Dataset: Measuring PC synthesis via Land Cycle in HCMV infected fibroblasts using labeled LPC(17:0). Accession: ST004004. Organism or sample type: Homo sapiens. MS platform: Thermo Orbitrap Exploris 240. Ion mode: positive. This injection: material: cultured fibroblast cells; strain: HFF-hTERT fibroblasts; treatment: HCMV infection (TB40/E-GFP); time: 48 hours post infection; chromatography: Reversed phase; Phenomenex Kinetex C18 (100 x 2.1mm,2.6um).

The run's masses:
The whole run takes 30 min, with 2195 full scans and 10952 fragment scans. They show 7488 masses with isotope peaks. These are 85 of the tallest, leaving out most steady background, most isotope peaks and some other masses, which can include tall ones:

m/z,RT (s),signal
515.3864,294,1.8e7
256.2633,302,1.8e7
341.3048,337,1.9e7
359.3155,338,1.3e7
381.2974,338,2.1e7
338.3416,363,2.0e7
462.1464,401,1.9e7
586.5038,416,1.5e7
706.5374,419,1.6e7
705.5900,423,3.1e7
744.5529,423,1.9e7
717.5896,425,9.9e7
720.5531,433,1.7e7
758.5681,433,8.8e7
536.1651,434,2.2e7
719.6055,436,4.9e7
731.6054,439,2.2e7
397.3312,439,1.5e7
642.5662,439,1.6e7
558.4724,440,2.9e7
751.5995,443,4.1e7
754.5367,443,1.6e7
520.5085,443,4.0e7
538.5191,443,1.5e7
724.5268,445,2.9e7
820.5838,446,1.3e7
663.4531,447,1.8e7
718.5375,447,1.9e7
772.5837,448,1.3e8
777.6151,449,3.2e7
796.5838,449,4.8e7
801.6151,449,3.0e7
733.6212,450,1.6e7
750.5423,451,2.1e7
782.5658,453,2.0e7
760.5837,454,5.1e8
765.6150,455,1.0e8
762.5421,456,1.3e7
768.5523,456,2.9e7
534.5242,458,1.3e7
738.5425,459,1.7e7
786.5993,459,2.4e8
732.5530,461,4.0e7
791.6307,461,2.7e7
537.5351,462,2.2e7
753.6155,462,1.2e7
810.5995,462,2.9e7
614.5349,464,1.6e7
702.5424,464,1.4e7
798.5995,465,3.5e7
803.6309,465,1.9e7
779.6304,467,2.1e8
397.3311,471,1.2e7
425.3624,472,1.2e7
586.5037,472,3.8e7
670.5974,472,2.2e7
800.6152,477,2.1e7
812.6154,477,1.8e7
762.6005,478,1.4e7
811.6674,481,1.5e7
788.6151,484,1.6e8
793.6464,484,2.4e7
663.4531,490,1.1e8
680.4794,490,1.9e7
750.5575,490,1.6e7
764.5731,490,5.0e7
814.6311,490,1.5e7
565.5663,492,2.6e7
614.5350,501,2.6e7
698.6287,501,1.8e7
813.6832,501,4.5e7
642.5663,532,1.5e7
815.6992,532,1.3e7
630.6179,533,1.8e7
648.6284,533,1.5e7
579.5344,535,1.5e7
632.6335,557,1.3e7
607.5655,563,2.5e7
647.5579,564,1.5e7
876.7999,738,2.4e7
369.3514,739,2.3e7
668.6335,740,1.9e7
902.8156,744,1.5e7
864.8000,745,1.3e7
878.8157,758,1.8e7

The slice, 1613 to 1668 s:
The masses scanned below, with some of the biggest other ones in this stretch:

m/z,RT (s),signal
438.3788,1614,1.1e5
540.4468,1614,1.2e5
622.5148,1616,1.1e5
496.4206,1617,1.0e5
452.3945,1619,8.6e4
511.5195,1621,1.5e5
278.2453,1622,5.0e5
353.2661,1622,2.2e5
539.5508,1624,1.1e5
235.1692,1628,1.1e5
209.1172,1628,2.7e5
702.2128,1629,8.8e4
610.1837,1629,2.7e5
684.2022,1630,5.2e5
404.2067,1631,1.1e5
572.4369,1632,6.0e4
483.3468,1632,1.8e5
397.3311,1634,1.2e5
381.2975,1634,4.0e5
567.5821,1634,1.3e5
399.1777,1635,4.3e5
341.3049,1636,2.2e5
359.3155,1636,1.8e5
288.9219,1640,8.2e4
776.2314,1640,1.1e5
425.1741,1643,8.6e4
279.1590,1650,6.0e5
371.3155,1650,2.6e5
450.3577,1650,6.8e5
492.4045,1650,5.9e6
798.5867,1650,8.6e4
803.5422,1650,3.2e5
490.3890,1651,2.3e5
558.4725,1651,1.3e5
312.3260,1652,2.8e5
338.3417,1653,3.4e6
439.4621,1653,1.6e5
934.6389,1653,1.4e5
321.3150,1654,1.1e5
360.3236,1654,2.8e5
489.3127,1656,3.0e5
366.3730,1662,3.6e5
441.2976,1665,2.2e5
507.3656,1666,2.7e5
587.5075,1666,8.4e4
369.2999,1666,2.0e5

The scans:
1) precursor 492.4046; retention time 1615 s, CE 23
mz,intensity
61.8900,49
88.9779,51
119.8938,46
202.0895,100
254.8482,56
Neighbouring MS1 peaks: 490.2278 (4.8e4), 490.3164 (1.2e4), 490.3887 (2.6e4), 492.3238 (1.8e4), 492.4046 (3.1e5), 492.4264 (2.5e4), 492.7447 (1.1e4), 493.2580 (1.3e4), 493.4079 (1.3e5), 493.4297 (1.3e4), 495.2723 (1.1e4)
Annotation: Tentative composition C30H54NO4+. This scan alone may not settle the call. Much of the strong signal is not assigned to this ion.

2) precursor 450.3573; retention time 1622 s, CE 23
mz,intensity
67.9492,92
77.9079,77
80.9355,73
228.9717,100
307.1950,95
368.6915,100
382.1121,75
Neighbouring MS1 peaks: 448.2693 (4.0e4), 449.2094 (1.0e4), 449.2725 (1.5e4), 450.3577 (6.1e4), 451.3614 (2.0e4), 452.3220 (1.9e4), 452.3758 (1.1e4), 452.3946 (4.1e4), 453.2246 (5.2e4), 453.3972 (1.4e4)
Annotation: Tentative composition C27H48NO4+. Much of the strong signal is not assigned to this ion.

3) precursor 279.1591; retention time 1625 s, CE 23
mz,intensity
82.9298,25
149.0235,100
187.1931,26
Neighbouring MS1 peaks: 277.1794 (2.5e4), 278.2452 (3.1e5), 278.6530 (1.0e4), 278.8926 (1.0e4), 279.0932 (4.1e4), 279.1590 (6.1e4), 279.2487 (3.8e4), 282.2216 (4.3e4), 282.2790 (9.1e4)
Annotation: Likely formula C16H22O4 ([M+H]+, ion C16H23O4+). (p = 0.83) Likely class: Benzene and substituted derivatives. The spectrum may be mixed.
Assigned peaks:
- 149.0235: C8H5O3+

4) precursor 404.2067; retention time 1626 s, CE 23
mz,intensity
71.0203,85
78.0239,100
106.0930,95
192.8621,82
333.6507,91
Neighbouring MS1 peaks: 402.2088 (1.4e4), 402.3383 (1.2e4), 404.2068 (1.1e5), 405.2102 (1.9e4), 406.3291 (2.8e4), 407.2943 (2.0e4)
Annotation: Tentative composition C22H30NO6+. This scan alone may not settle the call. Much of the strong signal is not assigned to this ion.

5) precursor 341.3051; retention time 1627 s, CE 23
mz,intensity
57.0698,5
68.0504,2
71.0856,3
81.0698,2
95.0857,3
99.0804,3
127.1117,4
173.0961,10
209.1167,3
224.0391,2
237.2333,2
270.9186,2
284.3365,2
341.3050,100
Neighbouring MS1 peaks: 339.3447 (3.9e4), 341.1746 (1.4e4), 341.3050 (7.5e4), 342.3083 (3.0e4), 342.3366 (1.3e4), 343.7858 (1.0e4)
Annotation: Composition C21H41O3+; not identified further.

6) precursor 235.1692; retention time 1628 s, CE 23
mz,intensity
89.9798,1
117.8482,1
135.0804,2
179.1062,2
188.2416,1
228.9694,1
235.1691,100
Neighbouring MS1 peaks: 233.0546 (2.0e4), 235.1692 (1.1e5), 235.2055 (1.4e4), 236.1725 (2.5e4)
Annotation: Tentative composition C15H23O2+.

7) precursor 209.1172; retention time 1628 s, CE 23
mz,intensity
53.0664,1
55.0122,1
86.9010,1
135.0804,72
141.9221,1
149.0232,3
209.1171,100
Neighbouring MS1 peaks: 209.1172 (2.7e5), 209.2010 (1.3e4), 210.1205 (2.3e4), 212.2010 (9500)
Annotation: Tentative composition C12H17O3+. (p = 0.86).
Assigned peaks:
- 209.1171: precursor
- 135.0804: C9H11O+ loss of C3H6O2

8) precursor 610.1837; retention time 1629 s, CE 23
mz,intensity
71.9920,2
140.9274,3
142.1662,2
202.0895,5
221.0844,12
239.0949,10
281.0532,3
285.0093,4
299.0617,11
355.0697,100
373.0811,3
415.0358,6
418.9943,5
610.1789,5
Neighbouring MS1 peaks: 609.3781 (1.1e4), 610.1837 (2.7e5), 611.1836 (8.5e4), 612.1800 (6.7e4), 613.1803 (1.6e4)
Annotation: Reads as siloxane background ion. (p = 0.95)

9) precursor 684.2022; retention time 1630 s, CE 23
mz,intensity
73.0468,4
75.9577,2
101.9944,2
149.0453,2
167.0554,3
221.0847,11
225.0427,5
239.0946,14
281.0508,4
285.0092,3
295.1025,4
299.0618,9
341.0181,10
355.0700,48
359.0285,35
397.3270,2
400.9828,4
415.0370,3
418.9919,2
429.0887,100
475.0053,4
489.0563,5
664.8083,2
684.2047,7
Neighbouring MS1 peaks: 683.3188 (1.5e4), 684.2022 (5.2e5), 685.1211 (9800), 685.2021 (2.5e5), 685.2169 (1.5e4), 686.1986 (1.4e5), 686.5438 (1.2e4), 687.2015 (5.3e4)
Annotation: Reads as siloxane background ion. (p = 0.95)

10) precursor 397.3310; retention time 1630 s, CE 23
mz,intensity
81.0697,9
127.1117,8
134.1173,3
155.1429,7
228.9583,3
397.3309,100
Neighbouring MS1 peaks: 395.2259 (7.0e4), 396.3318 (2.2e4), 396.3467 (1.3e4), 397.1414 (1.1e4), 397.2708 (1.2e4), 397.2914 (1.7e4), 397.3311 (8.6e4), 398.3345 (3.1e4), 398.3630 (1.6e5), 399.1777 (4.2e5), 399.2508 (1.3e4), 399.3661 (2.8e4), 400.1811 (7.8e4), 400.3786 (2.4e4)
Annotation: Tentative composition C24H45O4+.
Assigned peaks:
- 397.3309: precursor
- 155.1429: C10H19O+
- 127.1117: C8H15O+
- 81.0697: C6H9+

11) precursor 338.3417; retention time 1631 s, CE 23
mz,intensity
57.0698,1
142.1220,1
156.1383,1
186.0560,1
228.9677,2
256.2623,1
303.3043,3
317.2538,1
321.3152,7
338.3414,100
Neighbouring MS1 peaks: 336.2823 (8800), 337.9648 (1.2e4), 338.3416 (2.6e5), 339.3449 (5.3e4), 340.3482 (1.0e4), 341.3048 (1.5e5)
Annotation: Tentatively the lipid FA 22:1 amide (C22H43NO, [M+H]+). (p = 0.65).
Assigned peaks:
- 338.3414: precursor
- 321.3152: C22H41O+ loss of NH3
- 303.3043: C22H39+ loss of H2O + NH3
- 156.1383: C9H18NO+
- 142.1220: C8H16NO+
- 57.0698: C4H9+

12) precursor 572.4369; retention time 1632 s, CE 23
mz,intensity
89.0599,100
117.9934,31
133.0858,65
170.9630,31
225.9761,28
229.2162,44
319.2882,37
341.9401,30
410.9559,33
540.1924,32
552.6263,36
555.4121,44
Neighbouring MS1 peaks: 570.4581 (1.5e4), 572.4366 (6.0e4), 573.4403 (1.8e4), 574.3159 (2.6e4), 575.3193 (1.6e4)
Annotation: Tentative composition C28H62NO10+.

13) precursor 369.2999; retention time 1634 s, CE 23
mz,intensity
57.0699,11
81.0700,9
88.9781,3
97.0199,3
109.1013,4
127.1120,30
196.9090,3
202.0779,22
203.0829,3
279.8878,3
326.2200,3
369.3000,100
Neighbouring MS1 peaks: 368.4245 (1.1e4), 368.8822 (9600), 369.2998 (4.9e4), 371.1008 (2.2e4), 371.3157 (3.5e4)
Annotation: Tentative composition C22H41O4+. This scan alone may not settle the call. (p = 0.79).
Possible structures for C22H40O4 [M+H]+ (probability):
- 0.08 (3-octanoyloxycyclohexyl) octanoate, CCCCCCCC(=O)OC1CCCC(OC(=O)CCCCCCC)C1
- 0.07 (4-octanoyloxycyclohexyl) octanoate, CCCCCCCC(=O)OC1CCC(OC(=O)CCCCCCC)CC1
- 0.06 [2-(2-methylheptanoyloxy)cyclohexyl] 2-methylheptanoate, CCCCCC(C)C(=O)OC1CCCCC1OC(=O)C(C)CCCCC
- 0.05 [2-(2-propylpentanoyloxy)cyclohexyl] 2-propylpentanoate, CCCC(CCC)C(=O)OC1CCCCC1OC(=O)C(CCC)CCC
- 0.04 [2-(2-ethylhexanoyloxy)cyclohexyl] 2-ethylhexanoate, CCCCC(CC)C(=O)OC1CCCCC1OC(=O)C(CC)CCCC
- 0.70 not listed
Assigned peaks:
- 369.3000: precursor
- 127.1120: C8H15O+
- 109.1013: C8H13+
- 81.0700: C6H9+
- 57.0699: C4H9+

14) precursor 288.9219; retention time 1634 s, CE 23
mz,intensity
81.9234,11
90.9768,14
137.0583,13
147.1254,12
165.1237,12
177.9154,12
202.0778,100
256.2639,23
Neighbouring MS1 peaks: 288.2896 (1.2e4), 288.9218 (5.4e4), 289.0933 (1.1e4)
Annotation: Reads as inorganic or metal-containing ion. This scan alone may not settle the call. (p = 0.78)

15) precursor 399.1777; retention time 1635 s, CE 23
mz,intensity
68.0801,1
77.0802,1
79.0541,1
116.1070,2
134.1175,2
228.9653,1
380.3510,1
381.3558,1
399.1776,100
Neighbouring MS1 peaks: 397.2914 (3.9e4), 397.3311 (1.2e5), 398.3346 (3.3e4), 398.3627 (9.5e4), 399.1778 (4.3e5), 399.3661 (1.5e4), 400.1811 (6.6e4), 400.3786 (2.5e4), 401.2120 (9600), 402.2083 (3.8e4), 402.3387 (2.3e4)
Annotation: Tentative composition C21H28NaO6+. This ion alone may not settle the call.

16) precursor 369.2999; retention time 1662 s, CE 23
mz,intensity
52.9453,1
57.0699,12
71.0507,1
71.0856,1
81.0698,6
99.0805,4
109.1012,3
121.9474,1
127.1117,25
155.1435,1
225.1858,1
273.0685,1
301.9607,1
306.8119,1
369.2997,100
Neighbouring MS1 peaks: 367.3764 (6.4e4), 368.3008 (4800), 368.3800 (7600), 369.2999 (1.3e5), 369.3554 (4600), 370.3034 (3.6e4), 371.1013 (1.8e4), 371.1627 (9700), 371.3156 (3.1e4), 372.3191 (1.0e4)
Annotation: Tentative composition C22H41O4+.
Assigned peaks:
- 369.2997: precursor
- 225.1858: C14H25O2+
- 155.1435: C10H19O+
- 127.1117: C8H15O+
- 109.1012: C8H13+
- 99.0805: C6H11O+
- 81.0698: C6H9+
- 71.0856: C5H11+
- 57.0699: C4H9+

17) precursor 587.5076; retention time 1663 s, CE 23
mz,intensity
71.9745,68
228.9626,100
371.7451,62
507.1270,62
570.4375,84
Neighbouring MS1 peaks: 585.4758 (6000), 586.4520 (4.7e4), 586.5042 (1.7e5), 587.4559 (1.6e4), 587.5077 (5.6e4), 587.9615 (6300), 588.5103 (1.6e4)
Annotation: Reads as inorganic or metal-containing ion. (p = 0.65)

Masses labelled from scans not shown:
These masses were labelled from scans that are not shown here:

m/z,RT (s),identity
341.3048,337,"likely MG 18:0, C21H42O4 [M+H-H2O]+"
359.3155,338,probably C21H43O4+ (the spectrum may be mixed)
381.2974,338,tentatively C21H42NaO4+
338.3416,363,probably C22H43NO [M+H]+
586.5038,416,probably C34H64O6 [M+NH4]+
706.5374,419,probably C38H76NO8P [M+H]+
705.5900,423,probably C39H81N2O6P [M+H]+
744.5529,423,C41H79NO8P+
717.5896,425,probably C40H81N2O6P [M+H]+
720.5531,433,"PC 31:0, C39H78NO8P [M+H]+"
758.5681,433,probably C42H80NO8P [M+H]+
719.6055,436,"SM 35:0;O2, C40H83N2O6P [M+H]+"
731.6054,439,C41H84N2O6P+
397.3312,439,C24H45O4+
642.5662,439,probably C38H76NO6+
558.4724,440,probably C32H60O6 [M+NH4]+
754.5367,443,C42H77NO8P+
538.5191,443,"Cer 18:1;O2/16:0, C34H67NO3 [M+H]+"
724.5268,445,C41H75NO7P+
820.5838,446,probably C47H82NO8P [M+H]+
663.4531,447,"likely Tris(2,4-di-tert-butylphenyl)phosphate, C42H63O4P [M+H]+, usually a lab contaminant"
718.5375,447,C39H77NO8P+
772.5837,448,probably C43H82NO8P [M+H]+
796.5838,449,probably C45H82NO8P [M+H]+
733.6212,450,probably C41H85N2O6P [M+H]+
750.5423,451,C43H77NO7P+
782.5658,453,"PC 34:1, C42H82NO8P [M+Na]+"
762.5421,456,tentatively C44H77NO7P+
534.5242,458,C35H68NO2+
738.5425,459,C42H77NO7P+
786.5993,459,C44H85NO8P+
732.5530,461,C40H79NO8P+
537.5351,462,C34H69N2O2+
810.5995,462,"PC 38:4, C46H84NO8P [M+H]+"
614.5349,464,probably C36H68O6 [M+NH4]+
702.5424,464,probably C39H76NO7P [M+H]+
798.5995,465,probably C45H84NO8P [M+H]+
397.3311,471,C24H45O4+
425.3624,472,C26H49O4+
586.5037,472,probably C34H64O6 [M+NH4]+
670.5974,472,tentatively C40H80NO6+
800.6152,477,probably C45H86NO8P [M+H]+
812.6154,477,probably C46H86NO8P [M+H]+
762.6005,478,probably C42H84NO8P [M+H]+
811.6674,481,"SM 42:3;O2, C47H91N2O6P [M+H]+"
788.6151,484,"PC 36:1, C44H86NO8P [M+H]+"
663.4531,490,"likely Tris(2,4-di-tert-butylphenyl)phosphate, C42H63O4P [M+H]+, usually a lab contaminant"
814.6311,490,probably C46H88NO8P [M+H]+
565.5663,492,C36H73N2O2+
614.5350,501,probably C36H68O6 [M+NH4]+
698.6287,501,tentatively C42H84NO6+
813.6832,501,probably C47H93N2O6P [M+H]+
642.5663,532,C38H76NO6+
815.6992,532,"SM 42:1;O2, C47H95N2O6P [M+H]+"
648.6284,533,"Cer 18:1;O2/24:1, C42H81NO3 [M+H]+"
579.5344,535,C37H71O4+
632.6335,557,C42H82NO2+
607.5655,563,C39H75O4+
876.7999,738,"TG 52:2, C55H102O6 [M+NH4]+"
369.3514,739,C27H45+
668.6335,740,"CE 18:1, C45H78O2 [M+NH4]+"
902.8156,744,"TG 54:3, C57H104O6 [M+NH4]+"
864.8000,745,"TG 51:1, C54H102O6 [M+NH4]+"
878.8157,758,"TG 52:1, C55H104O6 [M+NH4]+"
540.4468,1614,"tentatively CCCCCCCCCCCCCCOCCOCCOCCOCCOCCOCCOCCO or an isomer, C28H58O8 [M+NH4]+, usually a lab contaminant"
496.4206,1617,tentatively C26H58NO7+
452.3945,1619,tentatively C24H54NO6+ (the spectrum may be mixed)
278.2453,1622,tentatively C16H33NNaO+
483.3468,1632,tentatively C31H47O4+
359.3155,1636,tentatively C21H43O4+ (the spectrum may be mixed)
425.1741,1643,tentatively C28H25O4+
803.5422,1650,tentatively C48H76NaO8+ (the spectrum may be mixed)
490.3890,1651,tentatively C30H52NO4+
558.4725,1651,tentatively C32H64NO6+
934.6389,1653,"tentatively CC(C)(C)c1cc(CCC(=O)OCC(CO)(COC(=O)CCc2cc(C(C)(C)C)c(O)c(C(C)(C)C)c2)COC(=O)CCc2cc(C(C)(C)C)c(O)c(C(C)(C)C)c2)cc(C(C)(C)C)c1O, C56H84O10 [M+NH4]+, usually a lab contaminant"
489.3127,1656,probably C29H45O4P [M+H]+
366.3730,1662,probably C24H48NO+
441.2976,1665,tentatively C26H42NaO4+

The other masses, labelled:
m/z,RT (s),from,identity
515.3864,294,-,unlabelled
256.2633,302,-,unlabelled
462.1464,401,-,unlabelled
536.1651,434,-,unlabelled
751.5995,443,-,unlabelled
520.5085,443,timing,probably [M+H-H2O]+ of the molecule that gives 538.5191 (Cer 18:1;O2/16:0)
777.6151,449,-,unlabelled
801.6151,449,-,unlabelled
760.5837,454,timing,probably [M+H]+ of the molecule that gives 782.5658 (PC 34:1)
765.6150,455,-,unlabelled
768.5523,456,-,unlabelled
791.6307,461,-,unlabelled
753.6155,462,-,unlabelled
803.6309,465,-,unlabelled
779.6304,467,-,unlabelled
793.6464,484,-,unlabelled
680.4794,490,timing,"probably [M+NH4]+ of the molecule that gives 663.4531 (likely Tris(2,4-di-tert-butylphenyl)phosphate), usually a lab contaminant"
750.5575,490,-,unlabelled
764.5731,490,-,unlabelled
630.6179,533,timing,probably [M+H-H2O]+ of the molecule that gives 648.6284 (Cer 18:1;O2/24:1)
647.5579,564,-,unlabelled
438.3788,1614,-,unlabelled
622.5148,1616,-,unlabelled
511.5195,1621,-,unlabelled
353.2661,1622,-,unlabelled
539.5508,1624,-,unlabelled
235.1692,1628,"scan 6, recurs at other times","tentatively C15H23O2+ (perhaps background, or a peak's tail)"
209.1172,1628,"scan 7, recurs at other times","tentatively C12H17O3+ (perhaps background, or a peak's tail)"
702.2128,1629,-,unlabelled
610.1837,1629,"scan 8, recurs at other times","probably a siloxane background ion (perhaps background, or a peak's tail)"
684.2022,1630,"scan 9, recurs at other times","probably a siloxane background ion (perhaps background, or a peak's tail)"
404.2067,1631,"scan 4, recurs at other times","tentatively C22H30NO6+ (the spectrum may be mixed) (perhaps background, or a peak's tail)"
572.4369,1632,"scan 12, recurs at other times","tentatively C28H62NO10+ (perhaps background, or a peak's tail)"
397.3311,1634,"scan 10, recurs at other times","tentatively C24H45O4+ (perhaps background, or a peak's tail)"
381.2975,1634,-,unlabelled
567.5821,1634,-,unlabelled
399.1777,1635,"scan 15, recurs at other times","tentatively C21H28NaO6+ (perhaps background, or a peak's tail)"
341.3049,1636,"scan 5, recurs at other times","probably C21H41O3+ (perhaps background, or a peak's tail)"
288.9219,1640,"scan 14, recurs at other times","probably an inorganic or metal-containing ion (perhaps background, or a peak's tail)"
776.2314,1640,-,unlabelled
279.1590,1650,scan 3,probably C16H22O4 [M+H]+ (the spectrum may be mixed)
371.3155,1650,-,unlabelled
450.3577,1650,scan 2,tentatively C27H48NO4+ (the spectrum may be mixed)
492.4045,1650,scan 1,tentatively C30H54NO4+ (the spectrum may be mixed)
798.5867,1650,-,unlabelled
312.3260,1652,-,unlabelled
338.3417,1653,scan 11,"tentatively FA 22:1 amide, C22H43NO [M+H]+, usually a lab contaminant"
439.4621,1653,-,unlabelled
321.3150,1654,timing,"probably [M+H-NH3]+ of the molecule that gives 338.3417 (tentatively FA 22:1 amide), usually a lab contaminant"
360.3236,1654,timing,"probably [M+Na]+ of the molecule that gives 338.3417 (tentatively FA 22:1 amide), usually a lab contaminant"
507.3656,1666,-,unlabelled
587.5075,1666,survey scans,probably an isotope peak of 586.5041
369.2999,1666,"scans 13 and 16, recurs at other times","tentatively C22H41O4+ (perhaps background, or a peak's tail)"

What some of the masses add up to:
- At 443 s, 2 masses probably come from one molecule, Cer 18:1;O2/16:0 (C34H67NO3): 538.5191 [M+H]+ and 520.5085 [M+H-H2O]+.
- At 453 s, 2 masses probably come from one molecule, PC 34:1 (C42H82NO8P): 782.5658 [M+Na]+ and 760.5837 [M+H]+.
- At 490 s, 2 masses probably come from one molecule, likely Tris(2,4-di-tert-butylphenyl)phosphate (C42H63O4P), usually a lab contaminant: 663.4531 [M+H]+ and 680.4794 [M+NH4]+.
- At 533 s, 2 masses probably come from one molecule, Cer 18:1;O2/24:1 (C42H81NO3): 648.6284 [M+H]+ and 630.6179 [M+H-H2O]+.
- At 1653 s, 3 masses probably come from one molecule, tentatively FA 22:1 amide (C22H43NO), usually a lab contaminant: 338.3417 [M+H]+, 360.3236 [M+Na]+ and 321.3150 [M+H-NH3]+.